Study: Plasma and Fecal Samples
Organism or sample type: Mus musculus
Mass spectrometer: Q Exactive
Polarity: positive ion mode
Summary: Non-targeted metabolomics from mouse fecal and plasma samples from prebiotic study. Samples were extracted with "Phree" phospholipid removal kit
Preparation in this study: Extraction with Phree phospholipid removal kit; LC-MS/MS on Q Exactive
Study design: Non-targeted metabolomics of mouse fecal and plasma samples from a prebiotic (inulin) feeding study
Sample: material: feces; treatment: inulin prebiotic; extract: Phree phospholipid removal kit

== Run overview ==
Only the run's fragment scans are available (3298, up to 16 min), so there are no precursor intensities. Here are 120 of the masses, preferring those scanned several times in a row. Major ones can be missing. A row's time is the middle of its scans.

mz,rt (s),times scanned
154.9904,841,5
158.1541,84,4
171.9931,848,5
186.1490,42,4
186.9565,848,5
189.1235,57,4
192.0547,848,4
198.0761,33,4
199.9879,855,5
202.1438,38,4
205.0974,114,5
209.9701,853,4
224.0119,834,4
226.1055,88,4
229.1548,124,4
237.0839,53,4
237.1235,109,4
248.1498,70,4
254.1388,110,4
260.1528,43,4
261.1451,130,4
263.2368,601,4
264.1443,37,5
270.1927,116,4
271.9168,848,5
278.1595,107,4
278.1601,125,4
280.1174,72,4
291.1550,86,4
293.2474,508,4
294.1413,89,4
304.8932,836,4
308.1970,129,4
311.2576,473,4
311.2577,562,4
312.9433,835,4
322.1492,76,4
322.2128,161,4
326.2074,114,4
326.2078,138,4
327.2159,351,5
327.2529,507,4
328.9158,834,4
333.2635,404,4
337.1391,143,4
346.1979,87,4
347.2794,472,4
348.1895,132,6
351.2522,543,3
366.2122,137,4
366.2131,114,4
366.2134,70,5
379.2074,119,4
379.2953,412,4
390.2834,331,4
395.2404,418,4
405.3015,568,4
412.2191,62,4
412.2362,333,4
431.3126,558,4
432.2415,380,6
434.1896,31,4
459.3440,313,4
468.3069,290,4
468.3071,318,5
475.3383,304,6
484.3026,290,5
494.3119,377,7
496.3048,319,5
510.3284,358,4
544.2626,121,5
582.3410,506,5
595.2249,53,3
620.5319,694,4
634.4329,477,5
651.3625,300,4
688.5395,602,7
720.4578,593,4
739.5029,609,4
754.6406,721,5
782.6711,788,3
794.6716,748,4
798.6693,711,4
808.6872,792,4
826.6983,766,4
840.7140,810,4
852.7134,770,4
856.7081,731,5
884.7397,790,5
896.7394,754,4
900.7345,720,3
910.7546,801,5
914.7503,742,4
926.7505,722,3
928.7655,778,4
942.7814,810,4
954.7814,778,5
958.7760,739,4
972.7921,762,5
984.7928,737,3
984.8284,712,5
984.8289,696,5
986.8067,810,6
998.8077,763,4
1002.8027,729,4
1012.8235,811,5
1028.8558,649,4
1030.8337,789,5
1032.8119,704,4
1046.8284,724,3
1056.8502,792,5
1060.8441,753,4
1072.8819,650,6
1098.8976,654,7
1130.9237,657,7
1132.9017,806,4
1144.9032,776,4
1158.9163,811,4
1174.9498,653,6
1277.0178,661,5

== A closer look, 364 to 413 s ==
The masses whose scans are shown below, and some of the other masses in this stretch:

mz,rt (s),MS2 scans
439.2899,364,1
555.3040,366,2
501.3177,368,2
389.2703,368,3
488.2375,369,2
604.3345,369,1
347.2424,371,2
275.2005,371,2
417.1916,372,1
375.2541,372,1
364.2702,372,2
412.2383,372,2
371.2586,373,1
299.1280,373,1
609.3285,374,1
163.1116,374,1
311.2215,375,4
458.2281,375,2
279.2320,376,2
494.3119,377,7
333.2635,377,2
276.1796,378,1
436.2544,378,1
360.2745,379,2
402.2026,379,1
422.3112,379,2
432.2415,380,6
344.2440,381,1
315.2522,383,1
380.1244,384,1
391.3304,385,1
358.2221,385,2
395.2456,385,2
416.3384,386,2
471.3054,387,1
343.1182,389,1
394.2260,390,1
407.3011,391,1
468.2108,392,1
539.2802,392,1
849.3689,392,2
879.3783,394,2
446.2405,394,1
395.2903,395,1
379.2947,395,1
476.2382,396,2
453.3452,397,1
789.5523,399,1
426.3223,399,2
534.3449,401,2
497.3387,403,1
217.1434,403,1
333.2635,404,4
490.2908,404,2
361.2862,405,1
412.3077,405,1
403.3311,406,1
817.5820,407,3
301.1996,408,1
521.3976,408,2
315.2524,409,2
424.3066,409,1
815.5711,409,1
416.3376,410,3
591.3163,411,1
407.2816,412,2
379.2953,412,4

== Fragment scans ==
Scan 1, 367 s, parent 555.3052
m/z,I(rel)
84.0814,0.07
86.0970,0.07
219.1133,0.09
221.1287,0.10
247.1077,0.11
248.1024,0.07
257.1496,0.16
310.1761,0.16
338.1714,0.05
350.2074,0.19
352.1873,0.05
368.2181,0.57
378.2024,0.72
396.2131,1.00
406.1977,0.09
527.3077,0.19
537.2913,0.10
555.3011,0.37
By mass alone: 86.0970 C5H12N+, 84.0814 C5H10N+.

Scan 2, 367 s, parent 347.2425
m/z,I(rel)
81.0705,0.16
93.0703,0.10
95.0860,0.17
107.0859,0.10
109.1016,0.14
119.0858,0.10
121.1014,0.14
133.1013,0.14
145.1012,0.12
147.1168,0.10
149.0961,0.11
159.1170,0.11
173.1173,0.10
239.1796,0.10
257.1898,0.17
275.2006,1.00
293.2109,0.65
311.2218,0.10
C18H35O6+; most likely C18H34O6 as [M+H]+. No structure assigned. Class: Fatty Acyls.
Fragment ions: 311.2218: C18H31O4+; 293.2109: C18H29O3+; 275.2006: C18H27O2+; 257.1898: C18H25O+; 173.1173: C9H17O3+; 159.1170: C12H15+; 149.0961: C10H13O+; 147.1168: C11H15+; 145.1012: C11H13+; 133.1013: C10H13+; 121.1014: C9H13+; 119.0858: C9H11+; 109.1016: C8H13+; 107.0859: C8H11+; 95.0860: C7H11+; 93.0703: C7H9+; 81.0705: C6H9+

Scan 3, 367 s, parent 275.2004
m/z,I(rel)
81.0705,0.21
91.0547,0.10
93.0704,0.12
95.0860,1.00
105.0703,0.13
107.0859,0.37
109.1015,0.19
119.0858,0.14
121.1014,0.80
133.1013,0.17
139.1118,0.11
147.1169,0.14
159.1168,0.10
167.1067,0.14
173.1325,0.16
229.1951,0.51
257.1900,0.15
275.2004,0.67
Ion formula C18H27O2+; adduct and structure open. May be an in-source fragment.
Fragment ions: 275.2004: precursor; 257.1900: C18H25O+; 229.1951: C17H25+; 173.1325: C13H17+; 167.1067: C10H15O2+; 159.1168: C12H15+; 147.1169: C11H15+; 139.1118: C9H15O+; 133.1013: C10H13+; 121.1014: C9H13+; 119.0858: C9H11+; 109.1015: C8H13+; 107.0859: C8H11+; 105.0703: C8H9+; 95.0860: C7H11+; 93.0704: C7H9+; 91.0547: C7H7+; 81.0705: C6H9+

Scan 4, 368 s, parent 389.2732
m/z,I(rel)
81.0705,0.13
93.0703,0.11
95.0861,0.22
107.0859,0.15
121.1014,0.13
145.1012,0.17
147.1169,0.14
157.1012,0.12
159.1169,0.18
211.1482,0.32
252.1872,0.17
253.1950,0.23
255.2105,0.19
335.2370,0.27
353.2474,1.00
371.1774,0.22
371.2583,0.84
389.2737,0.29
By mass alone: 159.1169 C12H15+, 157.1012 C12H13+, 147.1169 C11H15+, 145.1012 C11H13+, 121.1014 C9H13+, 107.0859 C8H11+, 95.0861 C7H11+, 93.0703 C7H9+, 81.0705 C6H9+.

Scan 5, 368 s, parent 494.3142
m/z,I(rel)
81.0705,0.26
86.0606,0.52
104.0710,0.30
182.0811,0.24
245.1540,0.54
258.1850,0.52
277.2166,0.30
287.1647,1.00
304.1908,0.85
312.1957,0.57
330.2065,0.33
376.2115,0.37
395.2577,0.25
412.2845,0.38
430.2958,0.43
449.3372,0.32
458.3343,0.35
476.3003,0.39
C27H44NO7+; most likely C27H43NO7 as [M+H]+. No structure assigned.
Fragment ions: 476.3003: C27H42NO6+; 430.2958: C26H40NO4+; 412.2845: C26H38NO3+; 395.2577: C26H35O3+; 376.2115: C21H30NO5+; 330.2065: C20H28NO3+; 304.1908: C18H26NO3+; 287.1647: C18H23O3+; 277.2166: C18H29O2+; 258.1850: C17H24NO+; 245.1540: C16H21O2+; 182.0811: C9H12NO3+; 104.0710: C4H10NO2+; 86.0606: C4H8NO+; 81.0705: C6H9+

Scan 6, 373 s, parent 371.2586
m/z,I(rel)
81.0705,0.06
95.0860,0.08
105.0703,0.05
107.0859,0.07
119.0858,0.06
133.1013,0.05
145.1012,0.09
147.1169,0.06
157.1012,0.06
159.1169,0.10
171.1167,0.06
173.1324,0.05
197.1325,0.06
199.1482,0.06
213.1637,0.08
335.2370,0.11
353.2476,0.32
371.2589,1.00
Ion formula C24H35O3+; adduct and structure open. Class: Steroids and steroid derivatives.
Fragment ions: 371.2589: precursor; 353.2476: C24H33O2+; 335.2370: C24H31O+; 213.1637: C16H21+; 199.1482: C15H19+; 197.1325: C15H17+; 173.1324: C13H17+; 171.1167: C13H15+; 159.1169: C12H15+; 157.1012: C12H13+; 147.1169: C11H15+; 145.1012: C11H13+; 133.1013: C10H13+; 119.0858: C9H11+; 107.0859: C8H11+; 105.0703: C8H9+; 95.0860: C7H11+; 81.0705: C6H9+

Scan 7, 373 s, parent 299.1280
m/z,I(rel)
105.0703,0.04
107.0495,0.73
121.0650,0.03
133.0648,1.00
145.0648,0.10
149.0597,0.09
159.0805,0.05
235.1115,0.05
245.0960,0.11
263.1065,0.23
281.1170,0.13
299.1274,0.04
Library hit: Enterolactone; C18H18O4; [M+H]+; O=C1OCC(Cc2cccc(O)c2)C1Cc1cccc(O)c1. Class: Furanoid lignans.
Fragment ions: 299.1274: precursor; 281.1170: C18H17O3+; 263.1065: C18H15O2+; 245.0960: C18H13O+; 235.1115: C17H15O+; 159.0805: C11H11O+; 149.0597: C9H9O2+; 145.0648: C10H9O+; 133.0648: C9H9O+; 121.0650: C8H9O+; 107.0495: C7H7O+; 105.0703: C8H9+

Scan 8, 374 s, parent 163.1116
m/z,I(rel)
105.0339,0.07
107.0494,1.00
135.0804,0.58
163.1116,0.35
Ion formula C11H15O+; adduct and structure open.
Possible structures for C11H16O2 [M+H-H2O]+ (probability): 18% 1-(4-ethoxyphenyl)propan-1-ol, CCOc1ccc(C(O)CC)cc1; 82% other
Fragment ions: 163.1116: precursor; 135.0804: C9H11O+; 107.0494: C7H7O+; 105.0339: C7H5O+

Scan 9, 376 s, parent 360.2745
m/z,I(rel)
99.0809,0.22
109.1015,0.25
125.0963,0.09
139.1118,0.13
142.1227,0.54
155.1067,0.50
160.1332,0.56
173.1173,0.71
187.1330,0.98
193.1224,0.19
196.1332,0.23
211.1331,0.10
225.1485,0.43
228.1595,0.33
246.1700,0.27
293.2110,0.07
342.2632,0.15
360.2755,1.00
C19H38NO5+; most likely C19H37NO5 as [M+H]+. No structure assigned. Class: Fatty Acyls.
Fragment ions: 360.2755: precursor; 342.2632: C19H36NO4+; 293.2110: C18H29O3+; 246.1700: C12H24NO4+; 228.1595: C12H22NO3+; 196.1332: C11H18NO2+; 193.1224: C12H17O2+; 187.1330: C10H19O3+; 173.1173: C9H17O3+; 160.1332: C8H18NO2+; 155.1067: C9H15O2+; 142.1227: C8H16NO+; 139.1118: C9H15O+; 125.0963: C8H13O+; 109.1015: C8H13+; 99.0809: C6H11O+

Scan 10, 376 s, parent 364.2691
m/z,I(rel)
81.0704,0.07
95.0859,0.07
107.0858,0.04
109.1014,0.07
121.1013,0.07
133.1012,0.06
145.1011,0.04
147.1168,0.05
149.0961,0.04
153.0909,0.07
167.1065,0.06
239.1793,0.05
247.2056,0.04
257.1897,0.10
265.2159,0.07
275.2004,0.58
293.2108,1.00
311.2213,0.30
Elutes with scan 2, and together they fit one molecule, C18H34O6, as [M+H]+ there and [M+NH4]+ here. So this ion is probably C18H38NO6+.
Possible structures for C18H34O6 [M+NH4]+ (probability): 46% Phloionic acid, O=C(O)CCCCCCCC(O)C(O)CCCCCCCC(=O)O; 54% other
Fragment ions: 311.2213: C18H31O4+; 293.2108: C18H29O3+; 275.2004: C18H27O2+; 265.2159: C17H29O2+; 247.2056: C17H27O+; 167.1065: C10H15O2+; 153.0909: C9H13O2+; 149.0961: C10H13O+; 147.1168: C11H15+; 145.1011: C11H13+; 133.1012: C10H13+; 121.1013: C9H13+; 109.1014: C8H13+; 107.0858: C8H11+; 95.0859: C7H11+; 81.0704: C6H9+

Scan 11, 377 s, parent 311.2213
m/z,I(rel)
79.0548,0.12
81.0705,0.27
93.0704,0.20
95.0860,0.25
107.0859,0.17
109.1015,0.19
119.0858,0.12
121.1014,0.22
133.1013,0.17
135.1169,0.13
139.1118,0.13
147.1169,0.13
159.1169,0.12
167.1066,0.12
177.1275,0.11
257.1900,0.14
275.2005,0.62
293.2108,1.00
Ion formula C18H31O4+; adduct and structure open.
Fragment ions: 293.2108: C18H29O3+; 275.2005: C18H27O2+; 257.1900: C18H25O+; 177.1275: C12H17O+; 167.1066: C10H15O2+; 159.1169: C12H15+; 147.1169: C11H15+; 139.1118: C9H15O+; 135.1169: C10H15+; 133.1013: C10H13+; 121.1014: C9H13+; 119.0858: C9H11+; 109.1015: C8H13+; 107.0859: C8H11+; 95.0860: C7H11+; 93.0704: C7H9+; 81.0705: C6H9+; 79.0548: C6H7+

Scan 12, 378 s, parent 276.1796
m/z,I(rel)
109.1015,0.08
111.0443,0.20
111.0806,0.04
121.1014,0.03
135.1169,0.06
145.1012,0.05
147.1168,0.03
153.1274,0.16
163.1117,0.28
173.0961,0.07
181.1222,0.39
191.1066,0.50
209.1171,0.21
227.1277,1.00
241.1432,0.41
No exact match. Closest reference: 4-Oxododecanedioic acid, O=C(O)CCCCCCCC(=O)CCC(=O)O ([M+NH4]+ 262.1649), shifted by +14.0157 (+CH2). 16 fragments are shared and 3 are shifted. Likely C13H22O5, observed as [M+NH4]+. The scaffold is a hypothesis.
Fragment ions: 241.1432: C13H21O4+; 227.1277: C12H19O4+; 209.1171: C12H17O3+; 191.1066: C12H15O2+; 181.1222: C11H17O2+; 173.0961: C12H13O+; 163.1117: C11H15O+; 153.1274: C10H17O+; 147.1168: C11H15+; 145.1012: C11H13+; 135.1169: C10H15+; 121.1014: C9H13+; 111.0806: C7H11O+; 111.0443: C6H7O2+; 109.1015: C8H13+

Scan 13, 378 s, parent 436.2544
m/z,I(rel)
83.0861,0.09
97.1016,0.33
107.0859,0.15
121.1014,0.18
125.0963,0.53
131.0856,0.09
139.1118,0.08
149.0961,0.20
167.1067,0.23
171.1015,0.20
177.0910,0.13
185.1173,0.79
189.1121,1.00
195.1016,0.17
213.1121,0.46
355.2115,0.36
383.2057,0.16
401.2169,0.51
C20H38NO9+; most likely C20H34O9 as [M+NH4]+. No structure assigned.
Fragment ions: 401.2169: C20H33O8+; 383.2057: C20H31O7+; 355.2115: C19H31O6+; 213.1121: C11H17O4+; 195.1016: C11H15O3+; 189.1121: C9H17O4+; 185.1173: C10H17O3+; 177.0910: C11H13O2+; 171.1015: C9H15O3+; 167.1067: C10H15O2+; 149.0961: C10H13O+; 139.1118: C9H15O+; 131.0856: C10H11+; 125.0963: C8H13O+; 121.1014: C9H13+; 107.0859: C8H11+; 97.1016: C7H13+; 83.0861: C6H11+

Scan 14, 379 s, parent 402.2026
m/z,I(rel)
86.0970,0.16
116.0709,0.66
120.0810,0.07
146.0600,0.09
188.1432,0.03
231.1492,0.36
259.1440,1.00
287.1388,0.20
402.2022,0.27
C21H28N3O5+; most likely C21H27N3O5 as [M+H]+. No structure assigned. Class: Carboxylic acids and derivatives.
Fragment ions: 402.2022: precursor; 287.1388: C16H19N2O3+; 259.1440: C15H19N2O2+; 231.1492: C14H19N2O+; 146.0600: C9H8NO+; 120.0810: C8H10N+; 116.0709: C5H10NO2+; 86.0970: C5H12N+

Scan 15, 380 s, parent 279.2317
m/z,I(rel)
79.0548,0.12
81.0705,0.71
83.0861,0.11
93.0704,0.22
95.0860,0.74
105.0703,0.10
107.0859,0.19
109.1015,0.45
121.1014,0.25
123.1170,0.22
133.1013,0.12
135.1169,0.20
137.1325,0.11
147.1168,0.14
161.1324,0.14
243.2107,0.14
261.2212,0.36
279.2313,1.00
Ion formula C18H31O2+; adduct and structure open. Class: Fatty Acyls.
Fragment ions: 279.2313: precursor; 261.2212: C18H29O+; 243.2107: C18H27+; 161.1324: C12H17+; 147.1168: C11H15+; 137.1325: C10H17+; 135.1169: C10H15+; 133.1013: C10H13+; 123.1170: C9H15+; 121.1014: C9H13+; 109.1015: C8H13+; 107.0859: C8H11+; 105.0703: C8H9+; 95.0860: C7H11+; 93.0704: C7H9+; 83.0861: C6H11+; 81.0705: C6H9+; 79.0548: C6H7+

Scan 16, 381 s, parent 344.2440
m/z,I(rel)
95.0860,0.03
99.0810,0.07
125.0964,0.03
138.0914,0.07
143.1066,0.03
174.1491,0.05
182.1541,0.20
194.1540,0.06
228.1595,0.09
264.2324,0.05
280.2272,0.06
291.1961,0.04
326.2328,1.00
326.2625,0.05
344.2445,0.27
C18H34NO5+; most likely C18H33NO5 as [M+H]+. No structure assigned.
Fragment ions: 344.2445: precursor; 326.2328: C18H32NO4+; 291.1961: C18H27O3+; 280.2272: C17H30NO2+; 264.2324: C17H30NO+; 228.1595: C12H22NO3+; 194.1540: C12H20NO+; 182.1541: C11H20NO+; 174.1491: C9H20NO2+; 138.0914: C8H12NO+; 99.0810: C6H11O+

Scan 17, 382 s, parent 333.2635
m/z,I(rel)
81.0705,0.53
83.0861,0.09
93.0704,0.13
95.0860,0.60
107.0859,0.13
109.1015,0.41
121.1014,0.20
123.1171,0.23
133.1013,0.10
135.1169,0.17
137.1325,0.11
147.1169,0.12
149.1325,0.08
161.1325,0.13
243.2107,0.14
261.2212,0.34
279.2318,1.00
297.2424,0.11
C18H37O5+; most likely C18H36O5 as [M+H]+. No structure assigned. Class: Fatty Acyls.
Fragment ions: 297.2424: C18H33O3+; 279.2318: C18H31O2+; 261.2212: C18H29O+; 243.2107: C18H27+; 161.1325: C12H17+; 149.1325: C11H17+; 147.1169: C11H15+; 137.1325: C10H17+; 135.1169: C10H15+; 133.1013: C10H13+; 123.1171: C9H15+; 121.1014: C9H13+; 109.1015: C8H13+; 107.0859: C8H11+; 95.0860: C7H11+; 93.0704: C7H9+; 83.0861: C6H11+; 81.0705: C6H9+

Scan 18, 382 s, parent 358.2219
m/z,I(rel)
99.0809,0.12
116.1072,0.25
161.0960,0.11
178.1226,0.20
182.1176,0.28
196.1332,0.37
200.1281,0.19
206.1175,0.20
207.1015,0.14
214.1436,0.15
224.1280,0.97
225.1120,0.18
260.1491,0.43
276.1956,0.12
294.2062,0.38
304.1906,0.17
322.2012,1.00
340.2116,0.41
C18H32NO6+; most likely C18H31NO6 as [M+H]+. No structure assigned.
Fragment ions: 340.2116: C18H30NO5+; 322.2012: C18H28NO4+; 304.1906: C18H26NO3+; 294.2062: C17H28NO3+; 276.1956: C17H26NO2+; 260.1491: C12H22NO5+; 225.1120: C12H17O4+; 224.1280: C12H18NO3+; 214.1436: C11H20NO3+; 200.1281: C10H18NO3+; 196.1332: C11H18NO2+; 182.1176: C10H16NO2+; 178.1226: C11H16NO+; 161.0960: C11H13O+; 116.1072: C6H14NO+; 99.0809: C6H11O+

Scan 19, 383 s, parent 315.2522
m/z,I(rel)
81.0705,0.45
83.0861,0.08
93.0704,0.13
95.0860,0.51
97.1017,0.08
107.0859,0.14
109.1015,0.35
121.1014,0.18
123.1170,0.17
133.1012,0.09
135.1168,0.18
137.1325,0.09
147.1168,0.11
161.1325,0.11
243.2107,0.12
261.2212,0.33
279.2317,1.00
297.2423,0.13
C18H35O4+; most likely C18H34O4 as [M+H]+. No structure assigned.
Possible structures for C18H34O4 [M+H]+ (probability): 10% 18-hydroxy-(9,10)-epoxy-octadecanoate, O=C(O)CCCCCCCC1OC1CCCCCCCCO; 90% other
Fragment ions: 297.2423: C18H33O3+; 279.2317: C18H31O2+; 261.2212: C18H29O+; 243.2107: C18H27+; 161.1325: C12H17+; 147.1168: C11H15+; 137.1325: C10H17+; 135.1168: C10H15+; 133.1012: C10H13+; 123.1170: C9H15+; 121.1014: C9H13+; 109.1015: C8H13+; 107.0859: C8H11+; 97.1017: C7H13+; 95.0860: C7H11+; 93.0704: C7H9+; 83.0861: C6H11+; 81.0705: C6H9+

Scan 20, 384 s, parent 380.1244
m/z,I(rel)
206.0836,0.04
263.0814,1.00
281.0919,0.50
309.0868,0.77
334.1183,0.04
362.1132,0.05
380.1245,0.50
C20H18N3O5+; most likely C20H17N3O5 as [M+H]+. No structure assigned.
Possible structures for C20H17N3O5 [M+H]+ (probability): 20% CC(NC(=O)c1cc2c([nH]c3ccccc32)c(-c2ccc(CO)o2)n1)C(=O)O (in silico); 80% other
Fragment ions: 380.1245: precursor; 362.1132: C20H16N3O4+; 309.0868: C17H13N2O4+; 281.0919: C16H13N2O3+; 263.0814: C16H11N2O2+

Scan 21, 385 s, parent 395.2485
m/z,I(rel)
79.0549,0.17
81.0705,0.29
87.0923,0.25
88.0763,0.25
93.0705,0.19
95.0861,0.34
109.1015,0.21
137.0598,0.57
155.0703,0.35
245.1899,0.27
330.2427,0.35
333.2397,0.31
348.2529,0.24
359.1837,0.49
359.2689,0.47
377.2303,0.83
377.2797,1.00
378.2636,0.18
By mass alone: 155.0703 C8H11O3+, 109.1015 C8H13+, 95.0861 C7H11+, 93.0705 C7H9+, 88.0763 C4H10NO+, 87.0923 C4H11N2+, 81.0705 C6H9+, 79.0549 C6H7+.

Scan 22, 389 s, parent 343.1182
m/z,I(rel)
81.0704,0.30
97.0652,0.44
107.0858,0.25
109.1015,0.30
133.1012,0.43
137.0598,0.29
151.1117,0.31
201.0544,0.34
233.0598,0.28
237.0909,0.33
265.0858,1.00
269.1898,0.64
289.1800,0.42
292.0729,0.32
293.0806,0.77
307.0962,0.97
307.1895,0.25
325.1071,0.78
Tentatively Decarboxylated 8,5'-diferulic acid, COc1cc(C=Cc2cc(C=CC(=O)O)cc(OC)c2O)ccc1O or a related isomer (C19H18O6, [M+H]+).
Possible structures for C19H18O6 [M+H]+ (probability): 19% Decarboxylated 8,5'-diferulic acid, COc1cc(C=Cc2cc(C=CC(=O)O)cc(OC)c2O)ccc1O; 9% COc1cc(C=Cc2cc(O)c(OC)cc2C=CC(=O)O)ccc1O; 6% COc1cc(O)c(C=CC(=O)O)c(C=Cc2ccc(OC)c(O)c2)c1; 66% other
Fragment ions: 325.1071: C19H17O5+; 307.0962: C19H15O4+; 293.0806: C18H13O4+; 292.0729: C18H12O4+•; 265.0858: C17H13O3+; 237.0909: C16H13O2+; 233.0598: C16H9O2+; 201.0544: C12H9O3+; 137.0598: C8H9O2+; 133.1012: C10H13+; 109.1015: C8H13+; 107.0858: C8H11+; 97.0652: C6H9O+; 81.0704: C6H9+

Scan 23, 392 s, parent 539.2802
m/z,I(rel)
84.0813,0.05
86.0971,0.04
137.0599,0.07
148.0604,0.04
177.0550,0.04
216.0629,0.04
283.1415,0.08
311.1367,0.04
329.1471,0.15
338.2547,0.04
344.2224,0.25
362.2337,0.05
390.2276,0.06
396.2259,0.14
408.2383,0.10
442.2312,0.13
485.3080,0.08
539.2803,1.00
By mass alone: 86.0971 C5H12N+, 84.0813 C5H10N+. Often a marker: 86.0971 (leucine or isoleucine immonium), 84.0813 (lysine or pipecolate immonium); isomers are possible.

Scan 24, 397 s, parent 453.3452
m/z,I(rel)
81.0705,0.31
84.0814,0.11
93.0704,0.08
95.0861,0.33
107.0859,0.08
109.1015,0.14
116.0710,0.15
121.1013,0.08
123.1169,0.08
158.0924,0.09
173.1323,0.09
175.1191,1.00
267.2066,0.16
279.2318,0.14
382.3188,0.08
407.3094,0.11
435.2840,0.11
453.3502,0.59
By mass alone: 173.1323 C13H17+, 158.0924 C6H12N3O2+, 123.1169 C9H15+, 121.1013 C9H13+, 116.0710 C5H10NO2+, 109.1015 C8H13+, 107.0859 C8H11+, 95.0861 C7H11+, 93.0704 C7H9+, 84.0814 C5H10N+, 81.0705 C6H9+.

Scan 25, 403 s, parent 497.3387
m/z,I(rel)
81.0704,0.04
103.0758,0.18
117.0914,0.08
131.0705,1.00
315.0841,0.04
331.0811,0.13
By mass alone: 131.0705 C6H11O3+, 117.0914 C6H13O2+, 103.0758 C5H11O2+. Ranked ion formulas (unconfirmed): C28H50O5P+ 0.17.

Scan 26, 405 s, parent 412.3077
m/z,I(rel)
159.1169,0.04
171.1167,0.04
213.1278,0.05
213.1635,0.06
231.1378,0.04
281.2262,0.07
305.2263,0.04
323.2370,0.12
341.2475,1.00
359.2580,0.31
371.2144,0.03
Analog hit: trihydroxycholestanoic acid | CC(CCCC(C)C1CCC2C3C(O)CC4CC(O)CCC4(C)C3CC(O)C12C)C(=O)O | [M+NH4]+ | delta -56.0626 | -C4H8. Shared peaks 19, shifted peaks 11. Formula C23H38O5, [M+NH4]+. Treat the relationship as a lead only.
Fragment ions: 359.2580: C23H35O3+; 341.2475: C23H33O2+; 323.2370: C23H31O+; 213.1635: C16H21+; 171.1167: C13H15+; 159.1169: C12H15+

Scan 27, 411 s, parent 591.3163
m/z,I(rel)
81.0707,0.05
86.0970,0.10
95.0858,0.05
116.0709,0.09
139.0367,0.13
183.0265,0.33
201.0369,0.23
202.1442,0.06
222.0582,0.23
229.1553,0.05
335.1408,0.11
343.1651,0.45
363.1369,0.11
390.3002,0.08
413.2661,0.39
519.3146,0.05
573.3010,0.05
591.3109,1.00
By mass alone: 116.0709 C5H10NO2+, 95.0858 C7H11+, 86.0970 C5H12N+, 81.0707 C6H9+. Often a marker: 86.0970 (leucine or isoleucine immonium); isomers are possible.

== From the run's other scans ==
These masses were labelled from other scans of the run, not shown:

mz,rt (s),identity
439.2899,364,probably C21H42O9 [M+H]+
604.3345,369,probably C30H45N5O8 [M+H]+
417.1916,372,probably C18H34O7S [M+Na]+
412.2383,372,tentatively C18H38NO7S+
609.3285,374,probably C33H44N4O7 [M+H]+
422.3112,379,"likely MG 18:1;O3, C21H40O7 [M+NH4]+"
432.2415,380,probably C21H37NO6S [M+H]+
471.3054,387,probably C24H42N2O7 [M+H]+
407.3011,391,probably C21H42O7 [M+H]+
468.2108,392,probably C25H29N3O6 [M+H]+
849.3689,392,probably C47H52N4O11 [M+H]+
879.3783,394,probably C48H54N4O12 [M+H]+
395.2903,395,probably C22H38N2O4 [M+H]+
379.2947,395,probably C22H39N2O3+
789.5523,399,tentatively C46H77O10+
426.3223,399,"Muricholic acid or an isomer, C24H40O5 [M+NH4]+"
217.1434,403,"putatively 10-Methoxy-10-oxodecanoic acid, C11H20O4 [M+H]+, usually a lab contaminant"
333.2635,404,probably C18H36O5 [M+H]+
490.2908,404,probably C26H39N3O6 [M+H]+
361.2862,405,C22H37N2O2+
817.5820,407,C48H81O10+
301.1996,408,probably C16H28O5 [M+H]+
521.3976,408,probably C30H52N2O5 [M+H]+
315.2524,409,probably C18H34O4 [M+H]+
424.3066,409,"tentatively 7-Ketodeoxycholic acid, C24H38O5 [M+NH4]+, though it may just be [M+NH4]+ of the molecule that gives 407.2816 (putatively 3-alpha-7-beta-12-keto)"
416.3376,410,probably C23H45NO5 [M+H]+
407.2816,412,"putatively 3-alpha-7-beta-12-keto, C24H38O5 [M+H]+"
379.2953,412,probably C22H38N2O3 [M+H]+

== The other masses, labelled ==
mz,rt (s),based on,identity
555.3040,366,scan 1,not assigned
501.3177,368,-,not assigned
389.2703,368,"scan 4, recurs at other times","not assigned (perhaps background, or a peak's tail)"
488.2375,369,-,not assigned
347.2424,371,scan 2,probably C18H34O6 [M+H]+
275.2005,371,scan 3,C18H27O2+
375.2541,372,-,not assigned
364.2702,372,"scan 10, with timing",probably [M+NH4]+ of the molecule that gives 347.2424 (C18H34O6)
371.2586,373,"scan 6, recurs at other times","C24H35O3+ (perhaps background, or a peak's tail)"
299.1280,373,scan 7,"putatively Enterolactone, C18H18O4 [M+H]+"
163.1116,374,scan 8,C11H15O+
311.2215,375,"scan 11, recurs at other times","C18H31O4+ (perhaps background, or a peak's tail)"
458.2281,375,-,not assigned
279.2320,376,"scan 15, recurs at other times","C18H31O2+ (perhaps background, or a peak's tail)"
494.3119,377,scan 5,probably C27H43NO7 [M+H]+
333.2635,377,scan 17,probably C18H36O5 [M+H]+
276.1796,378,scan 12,probably C13H22O5 [M+NH4]+
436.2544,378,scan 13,probably C20H34O9 [M+NH4]+
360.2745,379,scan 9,probably C19H37NO5 [M+H]+
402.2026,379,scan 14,probably C21H27N3O5 [M+H]+
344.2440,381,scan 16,probably C18H33NO5 [M+H]+
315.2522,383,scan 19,probably C18H34O4 [M+H]+
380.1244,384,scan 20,probably C20H17N3O5 [M+H]+
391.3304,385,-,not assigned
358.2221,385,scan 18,probably C18H31NO6 [M+H]+
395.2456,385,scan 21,not assigned
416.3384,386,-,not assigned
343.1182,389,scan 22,"tentatively Decarboxylated 8,5'-diferulic acid or an isomer, C19H18O6 [M+H]+"
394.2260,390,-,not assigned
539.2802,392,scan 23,not assigned
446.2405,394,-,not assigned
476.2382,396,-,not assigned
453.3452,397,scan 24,not assigned
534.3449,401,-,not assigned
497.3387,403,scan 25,not assigned
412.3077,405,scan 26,probably C23H38O5 [M+NH4]+
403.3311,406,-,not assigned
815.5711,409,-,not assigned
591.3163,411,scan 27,not assigned

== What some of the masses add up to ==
- At 371 s, 2 masses probably come from one molecule, C18H34O6: 347.2424 [M+H]+ and 364.2702 [M+NH4]+.